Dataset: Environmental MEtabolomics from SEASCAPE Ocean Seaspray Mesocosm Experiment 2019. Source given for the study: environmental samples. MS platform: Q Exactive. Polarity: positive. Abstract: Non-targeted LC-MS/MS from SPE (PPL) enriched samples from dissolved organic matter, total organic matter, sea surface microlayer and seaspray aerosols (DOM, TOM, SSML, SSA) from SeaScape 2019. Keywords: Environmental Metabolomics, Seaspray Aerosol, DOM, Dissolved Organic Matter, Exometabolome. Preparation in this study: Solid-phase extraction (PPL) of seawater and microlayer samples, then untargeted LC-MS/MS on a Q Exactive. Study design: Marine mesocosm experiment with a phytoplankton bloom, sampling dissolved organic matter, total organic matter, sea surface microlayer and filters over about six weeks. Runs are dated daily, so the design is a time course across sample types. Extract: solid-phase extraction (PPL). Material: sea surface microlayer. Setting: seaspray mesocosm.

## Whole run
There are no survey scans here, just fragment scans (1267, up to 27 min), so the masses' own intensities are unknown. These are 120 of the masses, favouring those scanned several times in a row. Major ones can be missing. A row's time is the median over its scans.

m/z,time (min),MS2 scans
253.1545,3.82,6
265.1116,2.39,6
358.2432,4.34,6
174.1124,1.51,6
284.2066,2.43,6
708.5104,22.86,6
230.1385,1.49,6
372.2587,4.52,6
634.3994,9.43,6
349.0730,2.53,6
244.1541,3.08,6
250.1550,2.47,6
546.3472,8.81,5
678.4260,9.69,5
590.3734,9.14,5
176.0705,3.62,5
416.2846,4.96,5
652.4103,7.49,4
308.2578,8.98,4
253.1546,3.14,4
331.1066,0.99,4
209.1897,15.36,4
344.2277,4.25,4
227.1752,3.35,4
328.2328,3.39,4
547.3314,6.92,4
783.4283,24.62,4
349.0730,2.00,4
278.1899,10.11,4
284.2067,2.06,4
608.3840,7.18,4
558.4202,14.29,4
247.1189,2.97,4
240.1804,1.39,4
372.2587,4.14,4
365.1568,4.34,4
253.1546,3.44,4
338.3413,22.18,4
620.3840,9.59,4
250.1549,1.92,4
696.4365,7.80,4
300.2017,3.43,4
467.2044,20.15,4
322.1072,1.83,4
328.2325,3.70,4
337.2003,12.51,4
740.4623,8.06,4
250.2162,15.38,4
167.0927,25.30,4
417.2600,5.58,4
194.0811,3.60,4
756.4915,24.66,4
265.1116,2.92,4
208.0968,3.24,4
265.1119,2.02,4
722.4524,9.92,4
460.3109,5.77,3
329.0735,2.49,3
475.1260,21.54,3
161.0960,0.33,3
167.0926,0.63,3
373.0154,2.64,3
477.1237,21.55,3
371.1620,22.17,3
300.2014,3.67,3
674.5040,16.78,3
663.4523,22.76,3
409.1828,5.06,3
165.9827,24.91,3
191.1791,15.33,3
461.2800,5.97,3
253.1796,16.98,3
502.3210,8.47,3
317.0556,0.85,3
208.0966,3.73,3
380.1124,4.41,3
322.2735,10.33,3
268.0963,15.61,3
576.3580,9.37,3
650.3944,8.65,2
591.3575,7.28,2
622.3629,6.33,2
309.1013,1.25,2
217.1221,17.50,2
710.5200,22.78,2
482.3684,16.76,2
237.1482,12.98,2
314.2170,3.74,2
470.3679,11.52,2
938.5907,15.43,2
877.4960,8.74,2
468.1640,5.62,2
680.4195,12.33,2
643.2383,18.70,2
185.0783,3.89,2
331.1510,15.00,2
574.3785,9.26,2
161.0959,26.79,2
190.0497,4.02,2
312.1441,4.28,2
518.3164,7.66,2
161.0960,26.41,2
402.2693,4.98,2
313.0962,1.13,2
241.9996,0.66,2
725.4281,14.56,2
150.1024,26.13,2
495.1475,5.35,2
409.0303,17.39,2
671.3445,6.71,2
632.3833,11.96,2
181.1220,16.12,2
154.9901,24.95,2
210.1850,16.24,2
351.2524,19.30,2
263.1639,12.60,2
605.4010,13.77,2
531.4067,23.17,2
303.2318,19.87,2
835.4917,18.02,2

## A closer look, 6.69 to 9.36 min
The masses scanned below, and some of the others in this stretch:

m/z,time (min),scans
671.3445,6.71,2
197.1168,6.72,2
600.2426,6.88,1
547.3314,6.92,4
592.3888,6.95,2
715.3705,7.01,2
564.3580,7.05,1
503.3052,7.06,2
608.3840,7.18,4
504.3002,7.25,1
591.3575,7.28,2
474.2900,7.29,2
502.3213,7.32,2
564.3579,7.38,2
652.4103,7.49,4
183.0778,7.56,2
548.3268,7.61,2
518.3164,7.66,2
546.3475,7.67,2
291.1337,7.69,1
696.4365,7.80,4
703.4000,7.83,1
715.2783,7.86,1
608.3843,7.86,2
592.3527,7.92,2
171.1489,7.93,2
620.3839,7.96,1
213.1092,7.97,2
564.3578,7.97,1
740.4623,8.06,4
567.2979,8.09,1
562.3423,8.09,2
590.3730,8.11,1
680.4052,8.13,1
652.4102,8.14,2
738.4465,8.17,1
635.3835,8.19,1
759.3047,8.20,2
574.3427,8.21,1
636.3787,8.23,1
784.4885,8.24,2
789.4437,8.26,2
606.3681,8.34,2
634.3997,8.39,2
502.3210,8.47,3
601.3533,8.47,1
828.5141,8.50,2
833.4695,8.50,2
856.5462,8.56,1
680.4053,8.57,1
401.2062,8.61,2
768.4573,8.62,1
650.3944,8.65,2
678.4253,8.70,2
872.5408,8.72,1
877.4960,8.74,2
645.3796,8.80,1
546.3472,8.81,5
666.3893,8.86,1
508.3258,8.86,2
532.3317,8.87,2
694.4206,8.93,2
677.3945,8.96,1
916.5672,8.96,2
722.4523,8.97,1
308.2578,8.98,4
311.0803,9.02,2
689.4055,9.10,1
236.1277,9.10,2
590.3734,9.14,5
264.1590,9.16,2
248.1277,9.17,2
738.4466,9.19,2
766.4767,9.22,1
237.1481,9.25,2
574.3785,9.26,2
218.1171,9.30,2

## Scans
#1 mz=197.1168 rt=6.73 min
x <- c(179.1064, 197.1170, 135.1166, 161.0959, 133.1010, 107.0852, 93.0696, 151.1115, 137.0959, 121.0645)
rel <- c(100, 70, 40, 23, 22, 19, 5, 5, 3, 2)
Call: [M+H]+, C11H16O3, CC1(C)CC(O)CC2(C)OC(=O)C=C12, Loliolide [level 2] Stereochemistry is not determined.
Annotated peaks:
- 93.0696 C7H9+
- 107.0852 C8H11+
- 121.0645 C8H9O+
- 133.1010 C10H13+
- 135.1166 C10H15+
- 137.0959 C9H13O+
- 151.1115 C10H15O+
- 161.0959 C11H13O+
- 179.1064 C11H15O2+
- 197.1170 C11H17O3+ (precursor)

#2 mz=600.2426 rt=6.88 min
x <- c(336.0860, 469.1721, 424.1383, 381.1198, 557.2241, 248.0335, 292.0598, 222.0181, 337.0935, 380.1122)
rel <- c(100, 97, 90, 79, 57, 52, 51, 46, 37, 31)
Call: Formula candidates: C31H38NO11+, score 0.62. If C31H38NO11+: fragments: 424.1383 C23H22NO7+, 380.1122 C21H18NO6+, 336.0860 C19H14NO5+, 292.0598 C17H10NO4+. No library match.

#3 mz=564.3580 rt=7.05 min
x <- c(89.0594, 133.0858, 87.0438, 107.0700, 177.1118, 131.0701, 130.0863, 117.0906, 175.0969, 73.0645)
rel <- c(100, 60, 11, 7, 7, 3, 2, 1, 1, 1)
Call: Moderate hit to dodecaethylene glycol, OCCOCCOCCOCCOCCOCCOCCOCCOCCOCCOCCOCCO; C24H50O13 as [M+NH4]+. The formula is firmer than the structure. (Organic oxygen compounds > Organooxygen compounds).
Annotated peaks:
- 73.0645 C4H9O+
- 87.0438 C4H7O2+
- 89.0594 C4H9O2+
- 117.0906 C6H13O2+
- 131.0701 C6H11O3+
- 133.0858 C6H13O3+
- 175.0969 C8H15O4+
- 177.1118 C8H17O4+

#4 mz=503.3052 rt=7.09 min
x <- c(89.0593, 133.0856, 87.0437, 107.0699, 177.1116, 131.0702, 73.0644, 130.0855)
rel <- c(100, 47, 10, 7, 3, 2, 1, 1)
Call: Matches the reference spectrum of undecaethylene glycol. Formula C22H46O12, ion [M+H]+, structure OCCOCCOCCOCCOCCOCCOCCOCCOCCOCCOCCO. (Organooxygen compounds).
Annotated peaks:
- 87.0437 C4H7O2+
- 89.0593 C4H9O2+ (piece *CCOCCO)
- 107.0699 C4H11O3+ (piece *OCCOCCO)
- 131.0702 C6H11O3+
- 133.0856 C6H13O3+ (piece *CCOCCOCCO)
- 177.1116 C8H17O4+ (piece *CCOCCOCCOCCO)

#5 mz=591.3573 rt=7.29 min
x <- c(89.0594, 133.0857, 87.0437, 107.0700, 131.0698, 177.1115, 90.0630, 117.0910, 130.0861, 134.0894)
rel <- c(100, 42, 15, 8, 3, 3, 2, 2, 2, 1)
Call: Tentative: HO-PEG13-OH (C26H54O14, [M+H]+), OCCOCCOCCOCCOCCOCCOCCOCCOCCOCCOCCOCCOCCO, or a close isomer.
Annotated peaks:
- 87.0437 C4H7O2+
- 89.0594 C4H9O2+
- 117.0910 C6H13O2+
- 131.0698 C6H11O3+
- 133.0857 C6H13O3+
- 177.1115 C8H17O4+

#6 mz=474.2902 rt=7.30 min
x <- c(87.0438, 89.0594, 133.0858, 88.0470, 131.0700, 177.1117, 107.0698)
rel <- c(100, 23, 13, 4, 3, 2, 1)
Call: C20H44NO11+; most likely C20H40O11 as [M+NH4]+. No structure assigned. Likely class: Organooxygen compounds.
Annotated peaks:
- 87.0438 C4H7O2+
- 89.0594 C4H9O2+
- 133.0858 C6H13O3+
Ranked candidates for C20H40O11 [M+NH4]+:
- CC(=O)OCCOCCOCCOCCOCCOCCOCCOCCOCCO (in silico): 23%
- none of these: 77%

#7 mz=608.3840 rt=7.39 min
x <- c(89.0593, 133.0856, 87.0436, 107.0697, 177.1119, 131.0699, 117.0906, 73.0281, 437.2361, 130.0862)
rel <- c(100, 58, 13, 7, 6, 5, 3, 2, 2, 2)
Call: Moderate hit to HO-PEG13-OH, C(COCCOCCOCCOCCOCCOCCOCCOCCOCCOCCO)OCCOCCO; C26H54O14 as [M+NH4]+. The formula is firmer than the structure.
Annotated peaks:
- 87.0436 C4H7O2+
- 89.0593 C4H9O2+
- 117.0906 C6H13O2+
- 133.0856 C6H13O3+
- 177.1119 C8H17O4+

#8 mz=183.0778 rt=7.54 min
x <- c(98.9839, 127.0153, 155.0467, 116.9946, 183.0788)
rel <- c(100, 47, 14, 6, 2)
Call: Triethyl phosphate, CCOP(=O)(OCC)OCC; C6H15O4P, [M+H]+. No standard was run. Likely class: Organic phosphoric acids and derivatives.
Annotated peaks:
- 98.9839 H4O4P+
- 127.0153 C2H8O4P+
- 155.0467 C4H12O4P+
- 183.0788 C6H16O4P+ (precursor)
Ranked candidates for C6H15O4P [M+H]+:
- Triethyl phosphate, CCOP(=O)(OCC)OCC: 98%
- none of these: 2%

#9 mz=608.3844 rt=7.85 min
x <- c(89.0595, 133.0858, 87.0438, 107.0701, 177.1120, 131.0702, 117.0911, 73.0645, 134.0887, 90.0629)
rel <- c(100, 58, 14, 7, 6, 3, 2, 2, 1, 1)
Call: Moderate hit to HO-PEG13-OH, OCCOCCOCCOCCOCCOCCOCCOCCOCCOCCOCCOCCOCCO; C26H54O14 as [M+NH4]+. The formula is firmer than the structure.
Annotated peaks:
- 73.0645 C4H9O+
- 87.0438 C4H7O2+
- 89.0595 C4H9O2+
- 117.0911 C6H13O2+
- 133.0858 C6H13O3+
- 177.1120 C8H17O4+

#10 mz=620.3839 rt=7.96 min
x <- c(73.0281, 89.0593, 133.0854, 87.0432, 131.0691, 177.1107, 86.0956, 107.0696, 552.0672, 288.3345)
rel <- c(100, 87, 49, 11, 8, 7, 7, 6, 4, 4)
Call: C27H58NO14+; most likely C27H54O14 as [M+NH4]+. No structure assigned.
Annotated peaks:
- 73.0281 C3H5O2+
- 87.0432 C4H7O2+
- 89.0593 C4H9O2+
- 107.0696 C4H11O3+
- 131.0691 C6H11O3+
- 133.0854 C6H13O3+
Ranked candidates for C27H54O14 [M+NH4]+:
- CCOC(=O)CCOCCOCCOCCOCCOCCOCCOCCOCCOCCOCCOCCO: 33%
- OCCOCCOCCOCCOCCOCCOCCOCCOCCOCCOCCOCCOCC1CO1: 16%
- none of these: 51%

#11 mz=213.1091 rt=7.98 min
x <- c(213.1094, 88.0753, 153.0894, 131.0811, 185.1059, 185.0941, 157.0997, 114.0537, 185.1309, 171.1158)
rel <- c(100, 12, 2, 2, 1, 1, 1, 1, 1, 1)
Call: Small ions: 88.0753 C4H10NO+. No formula scored well. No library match.

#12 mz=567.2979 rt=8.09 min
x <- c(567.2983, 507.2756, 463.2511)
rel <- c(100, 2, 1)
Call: C24H48NaO13+; most likely C24H48O13 as [M+Na]+. No structure assigned. Likely class: Organooxygen compounds. Another ion of the same compound would help confirm this.
Annotated peaks:
- 507.2756 C22H44NaO11+
- 567.2983 C24H48NaO13+ (precursor)

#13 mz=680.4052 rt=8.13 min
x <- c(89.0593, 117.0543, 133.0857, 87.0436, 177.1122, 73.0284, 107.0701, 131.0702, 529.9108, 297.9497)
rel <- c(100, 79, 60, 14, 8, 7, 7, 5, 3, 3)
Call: [M+NH4]+ of C29H58O16; best candidate, uncertain: COC(=O)COCCOCCOCCOCCOCCOCCOCCOCCOCCOCCOCCOCCOCCO.
Annotated peaks:
- 73.0284 C3H5O2+
- 87.0436 C4H7O2+
- 89.0593 C4H9O2+
- 107.0701 C4H11O3+
- 117.0543 C5H9O3+
- 131.0702 C6H11O3+
- 133.0857 C6H13O3+
- 177.1122 C8H17O4+
Ranked candidates for C29H58O16 [M+NH4]+:
- COC(=O)COCCOCCOCCOCCOCCOCCOCCOCCOCCOCCOCCOCCOCCO: 68%
- O=C(O)CCOCCOCCOCCOCCOCCOCCOCCOCCOCCOCCOCCOCCOCCO: 3%
- none of these: 29%

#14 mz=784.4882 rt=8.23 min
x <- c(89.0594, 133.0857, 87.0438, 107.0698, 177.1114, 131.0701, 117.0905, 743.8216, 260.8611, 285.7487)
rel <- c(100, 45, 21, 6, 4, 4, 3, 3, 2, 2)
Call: [M+NH4]+ of C34H70O18, probably HO-PEG17-OH, OCCOCCOCCOCCOCCOCCOCCOCCOCCOCCOCCOCCOCCOCCOCCOCCOCCO.
Annotated peaks:
- 87.0438 C4H7O2+
- 89.0594 C4H9O2+ (piece *CCOCCO)
- 107.0698 C4H11O3+ (piece *OCCOCCO)
- 133.0857 C6H13O3+ (piece *CCOCCOCCO)
- 177.1114 C8H17O4+ (piece *CCOCCOCCOCCO)
Ranked candidates for C34H70O18 [M+NH4]+:
- HO-PEG17-OH, OCCOCCOCCOCCOCCOCCOCCOCCOCCOCCOCCOCCOCCOCCOCCOCCOCCO: 86%
- none of these: 14%

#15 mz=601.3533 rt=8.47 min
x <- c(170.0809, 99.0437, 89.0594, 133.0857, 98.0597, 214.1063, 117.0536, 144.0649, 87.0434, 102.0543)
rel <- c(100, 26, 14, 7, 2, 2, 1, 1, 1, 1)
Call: Small ions: 170.0809 C8H12NO3+, 133.0857 C6H13O3+, 99.0437 C5H7O2+, 89.0594 C4H9O2+. Formula candidates: C26H53N2O13+, score 0.27. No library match.

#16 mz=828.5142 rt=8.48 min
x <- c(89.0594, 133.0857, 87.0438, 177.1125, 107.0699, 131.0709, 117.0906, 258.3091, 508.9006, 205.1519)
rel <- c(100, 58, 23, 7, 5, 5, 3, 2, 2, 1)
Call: [M+NH4]+ of C36H74O19; best candidate, uncertain: OCCOCCOCCOCCOCCOCCOCCOCCOCCOCCOCCOCCOCCOCCOCCOCCOCCOCCO. Likely class: Organooxygen compounds.
Annotated peaks:
- 87.0438 C4H7O2+
- 89.0594 C4H9O2+
- 107.0699 C4H11O3+
- 131.0709 C6H11O3+
- 133.0857 C6H13O3+
- 177.1125 C8H17O4+
Ranked candidates for C36H74O19 [M+NH4]+:
- OCCOCCOCCOCCOCCOCCOCCOCCOCCOCCOCCOCCOCCOCCOCCOCCOCCOCCO: 70%
- none of these: 30%

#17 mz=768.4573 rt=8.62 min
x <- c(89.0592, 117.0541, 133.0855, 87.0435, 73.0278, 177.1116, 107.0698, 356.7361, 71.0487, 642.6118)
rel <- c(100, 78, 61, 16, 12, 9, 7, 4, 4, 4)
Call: [M+NH4]+ of C33H66O18; best candidate, uncertain: COC(=O)COCCOCCOCCOCCOCCOCCOCCOCCOCCOCCOCCOCCOCCOCCOCCO. Likely class: Carboxylic acids and derivatives.
Annotated peaks:
- 71.0487 C4H7O+
- 73.0278 C3H5O2+
- 87.0435 C4H7O2+
- 89.0592 C4H9O2+
- 107.0698 C4H11O3+
- 117.0541 C5H9O3+
- 133.0855 C6H13O3+
- 177.1116 C8H17O4+
Ranked candidates for C33H66O18 [M+NH4]+:
- COC(=O)COCCOCCOCCOCCOCCOCCOCCOCCOCCOCCOCCOCCOCCOCCOCCO: 50%
- O=C(O)CCOCCOCCOCCOCCOCCOCCOCCOCCOCCOCCOCCOCCOCCOCCOCCO: 9%
- none of these: 41%

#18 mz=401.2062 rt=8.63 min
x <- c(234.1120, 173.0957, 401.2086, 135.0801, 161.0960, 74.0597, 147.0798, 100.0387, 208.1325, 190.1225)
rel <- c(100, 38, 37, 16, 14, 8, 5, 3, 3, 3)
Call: C22H29N2O5+; most likely C22H28N2O5 as [M+H]+. No structure assigned.
Annotated peaks:
- 74.0597 C3H8NO+
- 135.0801 C9H11O+
- 147.0798 C10H11O+
- 161.0960 C11H13O+
- 173.0957 C12H13O+
- 234.1120 C13H16NO3+
- 401.2086 C22H29N2O5+ (precursor)
Ranked candidates for C22H28N2O5 [M+H]+:
- CC(Cc1ccc(OCC2CNC(=O)O2)cc1)NCC(O)COc1ccccc1 (in silico): 20%
- none of these: 80%

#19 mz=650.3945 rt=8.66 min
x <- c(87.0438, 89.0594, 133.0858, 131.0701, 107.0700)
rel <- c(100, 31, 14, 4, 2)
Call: [M+NH4]+ of C28H56O15, probably CC(=O)OCCOCCOCCOCCOCCOCCOCCOCCOCCOCCOCCOCCOCCO.
Annotated peaks:
- 87.0438 C4H7O2+
- 89.0594 C4H9O2+
- 131.0701 C6H11O3+
- 133.0858 C6H13O3+
Ranked candidates for C28H56O15 [M+NH4]+:
- CC(=O)OCCOCCOCCOCCOCCOCCOCCOCCOCCOCCOCCOCCOCCO: 75%
- none of these: 25%

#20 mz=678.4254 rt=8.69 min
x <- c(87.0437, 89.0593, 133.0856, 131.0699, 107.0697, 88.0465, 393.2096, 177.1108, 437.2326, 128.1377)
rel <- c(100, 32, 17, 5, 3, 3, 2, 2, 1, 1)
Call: C30H64NO15+; most likely C30H60O15 as [M+NH4]+. No structure assigned.
Annotated peaks:
- 87.0437 C4H7O2+
- 89.0593 C4H9O2+
- 131.0699 C6H11O3+
- 133.0856 C6H13O3+
Ranked candidates:
- C=COCCOCCOCCOCCOCCOCCOCCOCCOCCOCCOCCOCCOCCOCCO as [M+NH4]+: 17%
- CCOCCOCCOCCOCCOCCOCCOCCOCCOCCOCCOCCOCCOCCOC(C)=O as [M+NH4]+ (in silico): 11%
- NCCOCCOCCOCCOCCOCCOCCOCCOCCOCCOCCOCCOCCOCCOCCO as [M+H]+: 8%
- CC(C)(C)OC(=O)COCCOCCOCCOCCOCCOCCOCCOCCOCCOCCOCCOCCO as [M+NH4]+: 3%
- none of these: 61%

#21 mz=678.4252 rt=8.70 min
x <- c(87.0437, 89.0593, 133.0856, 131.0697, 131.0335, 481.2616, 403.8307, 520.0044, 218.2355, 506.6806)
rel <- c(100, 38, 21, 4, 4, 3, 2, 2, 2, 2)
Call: C30H64NO15+; most likely C30H60O15 as [M+NH4]+. No structure assigned.
Annotated peaks:
- 87.0437 C4H7O2+
- 89.0593 C4H9O2+
- 133.0856 C6H13O3+
Ranked candidates:
- C=COCCOCCOCCOCCOCCOCCOCCOCCOCCOCCOCCOCCOCCOCCO as [M+NH4]+: 17%
- CCOCCOCCOCCOCCOCCOCCOCCOCCOCCOCCOCCOCCOCCOC(C)=O as [M+NH4]+ (in silico): 11%
- NCCOCCOCCOCCOCCOCCOCCOCCOCCOCCOCCOCCOCCOCCOCCO as [M+H]+: 8%
- CC(C)(C)OC(=O)COCCOCCOCCOCCOCCOCCOCCOCCOCCOCCOCCOCCO as [M+NH4]+: 3%
- none of these: 61%

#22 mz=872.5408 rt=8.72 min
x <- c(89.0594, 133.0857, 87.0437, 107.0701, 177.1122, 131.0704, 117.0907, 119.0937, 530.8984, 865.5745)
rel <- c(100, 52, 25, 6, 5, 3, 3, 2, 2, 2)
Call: [M+NH4]+ of C38H78O20, probably OCCOCCOCCOCCOCCOCCOCCOCCOCCOCCOCCOCCOCCOCCOCCOCCOCCOCCOCCO. Likely class: Organooxygen compounds.
Annotated peaks:
- 87.0437 C4H7O2+
- 89.0594 C4H9O2+ (piece *CCOCCO)
- 107.0701 C4H11O3+ (piece *OCCOCCO)
- 133.0857 C6H13O3+ (piece *CCOCCOCCO)
- 177.1122 C8H17O4+ (piece *CCOCCOCCOCCO)
Ranked candidates for C38H78O20 [M+NH4]+:
- OCCOCCOCCOCCOCCOCCOCCOCCOCCOCCOCCOCCOCCOCCOCCOCCOCCOCCOCCO: 72%
- none of these: 28%

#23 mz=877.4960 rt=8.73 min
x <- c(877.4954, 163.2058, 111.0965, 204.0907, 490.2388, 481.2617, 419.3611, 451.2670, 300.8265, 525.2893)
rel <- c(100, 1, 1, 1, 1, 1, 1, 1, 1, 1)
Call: Comes out with scan 22, and the two masses fit one molecule, C38H78O20, as [M+NH4]+ there and [M+Na]+ here. The ion is then C38H78NaO20+.

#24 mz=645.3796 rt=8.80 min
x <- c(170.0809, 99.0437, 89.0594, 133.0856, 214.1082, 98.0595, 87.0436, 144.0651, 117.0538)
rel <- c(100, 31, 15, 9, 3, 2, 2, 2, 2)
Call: Small ions: 170.0809 C8H12NO3+, 133.0856 C6H13O3+, 99.0437 C5H7O2+, 89.0594 C4H9O2+. Often a marker: 89.0594 (polyethylene glycol unit); isomers are possible. Formula candidates: C28H57N2O14+, score 0.28. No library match.

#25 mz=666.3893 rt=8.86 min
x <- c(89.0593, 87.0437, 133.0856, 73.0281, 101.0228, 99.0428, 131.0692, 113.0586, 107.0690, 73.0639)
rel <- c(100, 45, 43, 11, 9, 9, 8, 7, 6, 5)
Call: Best ion formula, uncertain: C28H60NO16+. Another ion of the same compound would help confirm this.
Annotated peaks:
- 73.0281 C3H5O2+
- 73.0639 C4H9O+
- 87.0437 C4H7O2+
- 89.0593 C4H9O2+
- 99.0428 C5H7O2+
- 101.0228 C4H5O3+
- 113.0586 C6H9O2+
- 131.0692 C6H11O3+
- 133.0856 C6H13O3+

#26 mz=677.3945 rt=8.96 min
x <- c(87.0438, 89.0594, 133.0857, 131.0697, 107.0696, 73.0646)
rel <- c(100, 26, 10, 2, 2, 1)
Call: Best ion formula, uncertain: C30H61O16+.
Annotated peaks:
- 87.0438 C4H7O2+
- 89.0594 C4H9O2+
- 133.0857 C6H13O3+

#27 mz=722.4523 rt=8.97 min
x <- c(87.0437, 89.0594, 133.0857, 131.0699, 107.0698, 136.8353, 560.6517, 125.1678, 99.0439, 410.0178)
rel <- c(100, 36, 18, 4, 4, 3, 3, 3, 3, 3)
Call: C32H68NO16+; most likely C32H64O16 as [M+NH4]+. No structure assigned.
Annotated peaks:
- 87.0437 C4H7O2+
- 89.0594 C4H9O2+
- 131.0699 C6H11O3+
- 133.0857 C6H13O3+

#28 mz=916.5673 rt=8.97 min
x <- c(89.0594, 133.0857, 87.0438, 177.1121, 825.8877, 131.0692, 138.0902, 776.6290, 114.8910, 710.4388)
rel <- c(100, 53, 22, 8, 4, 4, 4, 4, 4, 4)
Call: [M+NH4]+ of C40H82O21, probably OCCOCCOCCOCCOCCOCCOCCOCCOCCOCCOCCOCCOCCOCCOCCOCCOCCOCCOCCOCCO. Likely class: Organooxygen compounds.
Annotated peaks:
- 87.0438 C4H7O2+
- 89.0594 C4H9O2+ (piece *CCOCCO)
- 131.0692 C6H11O3+
- 133.0857 C6H13O3+ (piece *CCOCCOCCO)
- 177.1121 C8H17O4+ (piece *CCOCCOCCOCCO)
Ranked candidates for C40H82O21 [M+NH4]+:
- OCCOCCOCCOCCOCCOCCOCCOCCOCCOCCOCCOCCOCCOCCOCCOCCOCCOCCOCCOCCO: 75%
- none of these: 25%

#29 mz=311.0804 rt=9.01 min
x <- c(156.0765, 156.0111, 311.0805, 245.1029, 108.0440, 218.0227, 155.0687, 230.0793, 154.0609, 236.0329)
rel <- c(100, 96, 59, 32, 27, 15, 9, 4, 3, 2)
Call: [M+H]+, C12H14N4O4S, O(C)c1cc(NS(=O)(=O)c2ccc(N)cc2)nc(OC)n1, Sulfadimethoxine [level 2]. (Benzenoids / Benzene and substituted derivatives).
Annotated peaks:
- 108.0440 C6H6NO+
- 154.0609 C6H8N3O2+ (piece *Nc1cc(OC)nc(OC)n1)
- 156.0111 C6H6NO2S+ (piece *S(=O)(=O)c1ccc(N)cc1)
- 156.0765 C6H10N3O2+ (piece *Nc1cc(OC)nc(OC)n1)
- 218.0227 C6H8N3O4S+ (piece *S(=O)(=O)Nc1cc(OC)nc(OC)n1)
- 245.1029 C12H13N4O2+
- 311.0805 C12H15N4O4S+ (precursor)

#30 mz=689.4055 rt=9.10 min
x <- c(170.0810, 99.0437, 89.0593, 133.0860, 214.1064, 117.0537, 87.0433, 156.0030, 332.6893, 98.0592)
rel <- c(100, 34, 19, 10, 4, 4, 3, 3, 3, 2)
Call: Small ions: 170.0810 C8H12NO3+, 133.0860 C6H13O3+, 99.0437 C5H7O2+, 89.0593 C4H9O2+. Often a marker: 89.0593 (polyethylene glycol unit); isomers are possible. No formula scored well. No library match.

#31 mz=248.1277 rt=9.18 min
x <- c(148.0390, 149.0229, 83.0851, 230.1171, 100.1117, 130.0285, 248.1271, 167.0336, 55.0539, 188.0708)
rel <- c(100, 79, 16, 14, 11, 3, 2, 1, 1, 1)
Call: [M+H]+ of C14H17NO3, probably 2-(cyclohexylcarbamoyl)benzoic acid, O=C(O)c1ccccc1C(=O)NC1CCCCC1. Likely class: Benzene and substituted derivatives.
Annotated peaks:
- 83.0851 C6H11+ (piece *C1CCCCC1)
- 100.1117 C6H14N+ (piece *NC1CCCCC1)
- 148.0390 C8H6NO2+
- 149.0229 C8H5O3+ (piece *C(=O)c1ccccc1C(=O)O)
- 230.1171 C14H16NO2+
- 248.1271 C14H18NO3+ (precursor)
Ranked candidates for C14H17NO3 [M+H]+:
- 2-(cyclohexylcarbamoyl)benzoic acid, O=C(O)c1ccccc1C(=O)NC1CCCCC1: 76%
- none of these: 24%

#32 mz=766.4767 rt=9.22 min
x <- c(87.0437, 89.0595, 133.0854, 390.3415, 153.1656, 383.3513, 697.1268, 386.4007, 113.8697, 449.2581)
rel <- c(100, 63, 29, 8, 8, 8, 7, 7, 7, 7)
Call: Small ions: 133.0854 C6H13O3+, 89.0595 C4H9O2+, 87.0437 C4H7O2+. Often a marker: 133.0854 (polyethylene glycol unit), 89.0595 (polyethylene glycol unit); isomers are possible. No formula scored well. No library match.

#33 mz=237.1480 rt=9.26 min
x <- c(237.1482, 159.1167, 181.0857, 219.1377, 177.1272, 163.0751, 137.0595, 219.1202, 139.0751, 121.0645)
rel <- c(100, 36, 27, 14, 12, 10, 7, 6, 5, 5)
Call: Composition C14H21O3+; not identified further.
Annotated peaks:
- 121.0645 C8H9O+
- 137.0595 C8H9O2+
- 139.0751 C8H11O2+
- 159.1167 C12H15+
- 163.0751 C10H11O2+
- 177.1272 C12H17O+
- 181.0857 C10H13O3+
- 219.1377 C14H19O2+
- 237.1482 C14H21O3+ (precursor)

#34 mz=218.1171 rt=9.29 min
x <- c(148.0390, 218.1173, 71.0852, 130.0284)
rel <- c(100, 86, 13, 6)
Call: Composition C13H16NO2+; not identified further.
Annotated peaks:
- 71.0852 C5H11+
- 148.0390 C8H6NO2+
- 218.1173 C13H16NO2+ (precursor)
Ranked candidates:
- 2-pentylisoindole-1,3-dione, CCCCCN1C(=O)c2ccccc2C1=O as [M+H]+: 17%
- 2-(2,2-dimethylpropyl)isoindole-1,3-dione, CC(C)(C)CN1C(=O)c2ccccc2C1=O as [M+H]+: 5%
- 2-[(2S)-2-methylbutyl]isoindole-1,3-dione, CCC(C)CN1C(=O)c2ccccc2C1=O as [M+H]+: 5%
- 2-(3-methylbutyl)isoindole-1,3-dione, CC(C)CCN1C(=O)c2ccccc2C1=O as [M+H]+: 5%
- 2-(3-methylbutylcarbamoyl)benzoic acid, CC(C)CCNC(=O)c1ccccc1C(=O)O as [M+H-H2O]+: 3%
- none of these: 65%

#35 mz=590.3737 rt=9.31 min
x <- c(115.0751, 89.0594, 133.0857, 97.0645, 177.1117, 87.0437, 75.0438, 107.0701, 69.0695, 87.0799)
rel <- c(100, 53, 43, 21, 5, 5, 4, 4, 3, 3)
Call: C26H56NO13+; most likely C26H52O13 as [M+NH4]+. No structure assigned.
Annotated peaks:
- 75.0438 C3H7O2+
- 87.0437 C4H7O2+
- 89.0594 C4H9O2+
- 97.0645 C6H9O+
- 115.0751 C6H11O2+
- 133.0857 C6H13O3+
- 177.1117 C8H17O4+
Ranked candidates for C26H52O13 [M+NH4]+:
- CCCC(=O)OCCOCCOCCOCCOCCOCCOCCOCCOCCOCCOCCO: 34%
- C=COCCOCCOCCOCCOCCOCCOCCOCCOCCOCCOCCOCCO: 9%
- CC(C)C(=O)OCCOCCOCCOCCOCCOCCOCCOCCOCCOCCOCCO (in silico): 4%
- none of these: 53%

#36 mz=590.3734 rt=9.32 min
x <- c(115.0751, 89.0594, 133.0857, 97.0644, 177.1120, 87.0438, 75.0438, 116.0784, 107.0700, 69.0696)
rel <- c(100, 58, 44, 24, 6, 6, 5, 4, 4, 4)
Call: C26H56NO13+; most likely C26H52O13 as [M+NH4]+. No structure assigned.
Annotated peaks:
- 75.0438 C3H7O2+
- 87.0438 C4H7O2+
- 89.0594 C4H9O2+
- 97.0644 C6H9O+
- 107.0700 C4H11O3+
- 115.0751 C6H11O2+
- 133.0857 C6H13O3+
- 177.1120 C8H17O4+
Ranked candidates for C26H52O13 [M+NH4]+:
- CCCC(=O)OCCOCCOCCOCCOCCOCCOCCOCCOCCOCCOCCO: 34%
- C=COCCOCCOCCOCCOCCOCCOCCOCCOCCOCCOCCOCCO: 9%
- CC(C)C(=O)OCCOCCOCCOCCOCCOCCOCCOCCOCCOCCOCCO (in silico): 4%
- none of these: 53%

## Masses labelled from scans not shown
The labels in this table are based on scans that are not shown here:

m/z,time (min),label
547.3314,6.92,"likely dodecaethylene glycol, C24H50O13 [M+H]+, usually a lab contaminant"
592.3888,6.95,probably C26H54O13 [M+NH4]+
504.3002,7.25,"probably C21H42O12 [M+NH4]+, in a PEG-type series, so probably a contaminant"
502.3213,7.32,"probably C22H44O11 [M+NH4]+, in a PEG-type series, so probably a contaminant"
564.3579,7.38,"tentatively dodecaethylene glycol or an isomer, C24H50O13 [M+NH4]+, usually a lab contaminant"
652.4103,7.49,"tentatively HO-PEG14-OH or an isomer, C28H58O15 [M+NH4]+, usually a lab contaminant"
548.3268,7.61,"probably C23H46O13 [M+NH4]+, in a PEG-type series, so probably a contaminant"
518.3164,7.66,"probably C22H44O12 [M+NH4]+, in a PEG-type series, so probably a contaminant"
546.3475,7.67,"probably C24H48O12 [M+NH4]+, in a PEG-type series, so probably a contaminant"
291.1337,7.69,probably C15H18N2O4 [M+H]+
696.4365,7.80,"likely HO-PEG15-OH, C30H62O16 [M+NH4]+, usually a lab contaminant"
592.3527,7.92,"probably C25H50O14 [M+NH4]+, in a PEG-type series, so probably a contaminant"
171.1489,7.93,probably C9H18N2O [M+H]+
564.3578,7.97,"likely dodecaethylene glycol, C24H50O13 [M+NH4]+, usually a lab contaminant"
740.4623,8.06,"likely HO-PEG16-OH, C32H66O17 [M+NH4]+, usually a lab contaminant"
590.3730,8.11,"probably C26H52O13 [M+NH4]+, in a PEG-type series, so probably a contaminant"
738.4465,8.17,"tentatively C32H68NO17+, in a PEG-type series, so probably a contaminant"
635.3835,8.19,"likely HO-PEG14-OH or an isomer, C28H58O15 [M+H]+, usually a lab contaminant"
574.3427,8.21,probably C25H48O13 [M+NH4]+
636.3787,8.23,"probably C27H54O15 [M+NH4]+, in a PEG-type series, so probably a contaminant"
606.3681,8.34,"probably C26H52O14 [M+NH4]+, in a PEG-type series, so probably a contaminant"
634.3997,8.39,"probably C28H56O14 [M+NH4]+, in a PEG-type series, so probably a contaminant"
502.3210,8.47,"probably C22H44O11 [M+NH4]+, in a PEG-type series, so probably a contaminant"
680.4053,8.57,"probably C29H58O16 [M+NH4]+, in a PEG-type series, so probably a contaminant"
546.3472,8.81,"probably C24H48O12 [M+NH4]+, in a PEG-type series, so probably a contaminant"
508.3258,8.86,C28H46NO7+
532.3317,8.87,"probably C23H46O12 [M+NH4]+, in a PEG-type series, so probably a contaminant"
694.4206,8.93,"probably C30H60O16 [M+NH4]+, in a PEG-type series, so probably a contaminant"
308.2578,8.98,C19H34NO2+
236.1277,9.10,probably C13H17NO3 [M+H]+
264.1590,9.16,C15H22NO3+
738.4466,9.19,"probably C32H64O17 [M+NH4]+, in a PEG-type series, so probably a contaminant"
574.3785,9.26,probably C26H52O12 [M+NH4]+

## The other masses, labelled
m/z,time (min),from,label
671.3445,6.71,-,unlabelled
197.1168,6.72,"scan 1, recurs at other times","putatively Loliolide, C11H16O3 [M+H]+ (perhaps background, or a peak's tail)"
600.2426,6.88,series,"probably an ethoxylated polymer, one of a series with steps of C2H4O"
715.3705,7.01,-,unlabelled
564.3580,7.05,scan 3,"tentatively dodecaethylene glycol or an isomer, C24H50O13 [M+NH4]+, usually a lab contaminant"
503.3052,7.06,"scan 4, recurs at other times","putatively undecaethylene glycol, C22H46O12 [M+H]+, usually a lab contaminant (perhaps background, or a peak's tail)"
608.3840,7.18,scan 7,"tentatively HO-PEG13-OH or an isomer, C26H54O14 [M+NH4]+, usually a lab contaminant"
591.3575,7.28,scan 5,"tentatively HO-PEG13-OH or an isomer, C26H54O14 [M+H]+, usually a lab contaminant"
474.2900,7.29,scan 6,"probably C20H40O11 [M+NH4]+, in a PEG-type series, so probably a contaminant"
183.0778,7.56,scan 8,"Triethyl phosphate, C6H15O4P [M+H]+, usually a lab contaminant"
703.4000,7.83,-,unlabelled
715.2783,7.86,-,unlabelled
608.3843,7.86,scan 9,"tentatively HO-PEG13-OH or an isomer, C26H54O14 [M+NH4]+, usually a lab contaminant"
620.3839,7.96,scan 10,probably C27H54O14 [M+NH4]+
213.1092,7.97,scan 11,unlabelled
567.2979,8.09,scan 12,probably C24H48O13 [M+Na]+
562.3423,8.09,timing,probably [M+NH4]+ of the molecule that gives 567.2979 (C24H48O13)
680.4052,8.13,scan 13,"tentatively COC(=O)COCCOCCOCCOCCOCCOCCOCCOCCOCCOCCOCCOCCOCCO, C29H58O16 [M+NH4]+, usually a lab contaminant"
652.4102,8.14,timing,"probably [M+NH4]+ of the molecule that gives 635.3835 (likely HO-PEG14-OH or an isomer), usually a lab contaminant"
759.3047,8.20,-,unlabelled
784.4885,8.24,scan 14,"likely HO-PEG17-OH, C34H70O18 [M+NH4]+, usually a lab contaminant"
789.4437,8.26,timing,"probably [M+Na]+ of the molecule that gives 784.4885 (likely HO-PEG17-OH), usually a lab contaminant"
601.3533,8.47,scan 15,unlabelled
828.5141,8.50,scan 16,"tentatively OCCOCCOCCOCCOCCOCCOCCOCCOCCOCCOCCOCCOCCOCCOCCOCCOCCOCCO, C36H74O19 [M+NH4]+, usually a lab contaminant"
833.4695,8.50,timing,"probably [M+Na]+ of the molecule that gives 828.5141 (C36H74O19), usually a lab contaminant"
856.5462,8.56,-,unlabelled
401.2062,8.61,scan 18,probably C22H28N2O5 [M+H]+
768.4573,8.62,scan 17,"tentatively COC(=O)COCCOCCOCCOCCOCCOCCOCCOCCOCCOCCOCCOCCOCCOCCOCCO, C33H66O18 [M+NH4]+, usually a lab contaminant"
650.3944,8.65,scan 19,"likely CC(=O)OCCOCCOCCOCCOCCOCCOCCOCCOCCOCCOCCOCCOCCO, C28H56O15 [M+NH4]+, usually a lab contaminant"
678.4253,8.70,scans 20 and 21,"probably C30H60O15 [M+NH4]+, in a PEG-type series, so probably a contaminant"
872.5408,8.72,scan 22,"likely OCCOCCOCCOCCOCCOCCOCCOCCOCCOCCOCCOCCOCCOCCOCCOCCOCCOCCOCCO, C38H78O20 [M+NH4]+, usually a lab contaminant"
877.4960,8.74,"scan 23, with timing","probably [M+Na]+ of the molecule that gives 872.5408 (C38H78O20), usually a lab contaminant"
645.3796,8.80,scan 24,unlabelled
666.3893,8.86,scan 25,tentatively C28H60NO16+
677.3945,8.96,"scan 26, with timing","probably [M+H]+ of the molecule that gives 694.4206 (C30H60O16), in a PEG-type series, so probably a contaminant"
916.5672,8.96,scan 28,"likely OCCOCCOCCOCCOCCOCCOCCOCCOCCOCCOCCOCCOCCOCCOCCOCCOCCOCCOCCOCCO, C40H82O21 [M+NH4]+, usually a lab contaminant"
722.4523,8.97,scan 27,"probably C32H64O16 [M+NH4]+, in a PEG-type series, so probably a contaminant"
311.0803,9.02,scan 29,"putatively Sulfadimethoxine, C12H14N4O4S [M+H]+, often an added standard"
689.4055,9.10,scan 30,unlabelled
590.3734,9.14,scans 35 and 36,"probably C26H52O13 [M+NH4]+, in a PEG-type series, so probably a contaminant"
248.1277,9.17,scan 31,"likely 2-(cyclohexylcarbamoyl)benzoic acid, C14H17NO3 [M+H]+"
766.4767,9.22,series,"probably an ethoxylated polymer, one of a series with steps of C2H4O"
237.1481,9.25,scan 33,C14H21O3+
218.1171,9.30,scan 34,C13H16NO2+

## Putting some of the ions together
- At 8.09 min, 2 masses probably come from one molecule, C24H48O13: 567.2979 [M+Na]+ and 562.3423 [M+NH4]+.
- At 8.19 min, 2 masses probably come from one molecule, likely HO-PEG14-OH or an isomer (C28H58O15), usually a lab contaminant: 635.3835 [M+H]+ and 652.4102 [M+NH4]+.
- At 8.24 min, 2 masses probably come from one molecule, likely HO-PEG17-OH (C34H70O18), usually a lab contaminant: 784.4885 [M+NH4]+ and 789.4437 [M+Na]+.
- At 8.50 min, 2 masses probably come from one molecule, tentatively OCCOCCOCCOCCOCCOCCOCCOCCOCCOCCOCCOCCOCCOCCOCCOCCOCCOCCO (C36H74O19), usually a lab contaminant: 828.5141 [M+NH4]+ and 833.4695 [M+Na]+.
- At 8.72 min, 2 masses probably come from one molecule, likely OCCOCCOCCOCCOCCOCCOCCOCCOCCOCCOCCOCCOCCOCCOCCOCCOCCOCCOCCO (C38H78O20), usually a lab contaminant: 872.5408 [M+NH4]+ and 877.4960 [M+Na]+.
- At 8.93 min, 2 masses probably come from one molecule, C30H60O16, in a PEG-type series, so probably a contaminant: 694.4206 [M+NH4]+ and 677.3945 [M+H]+.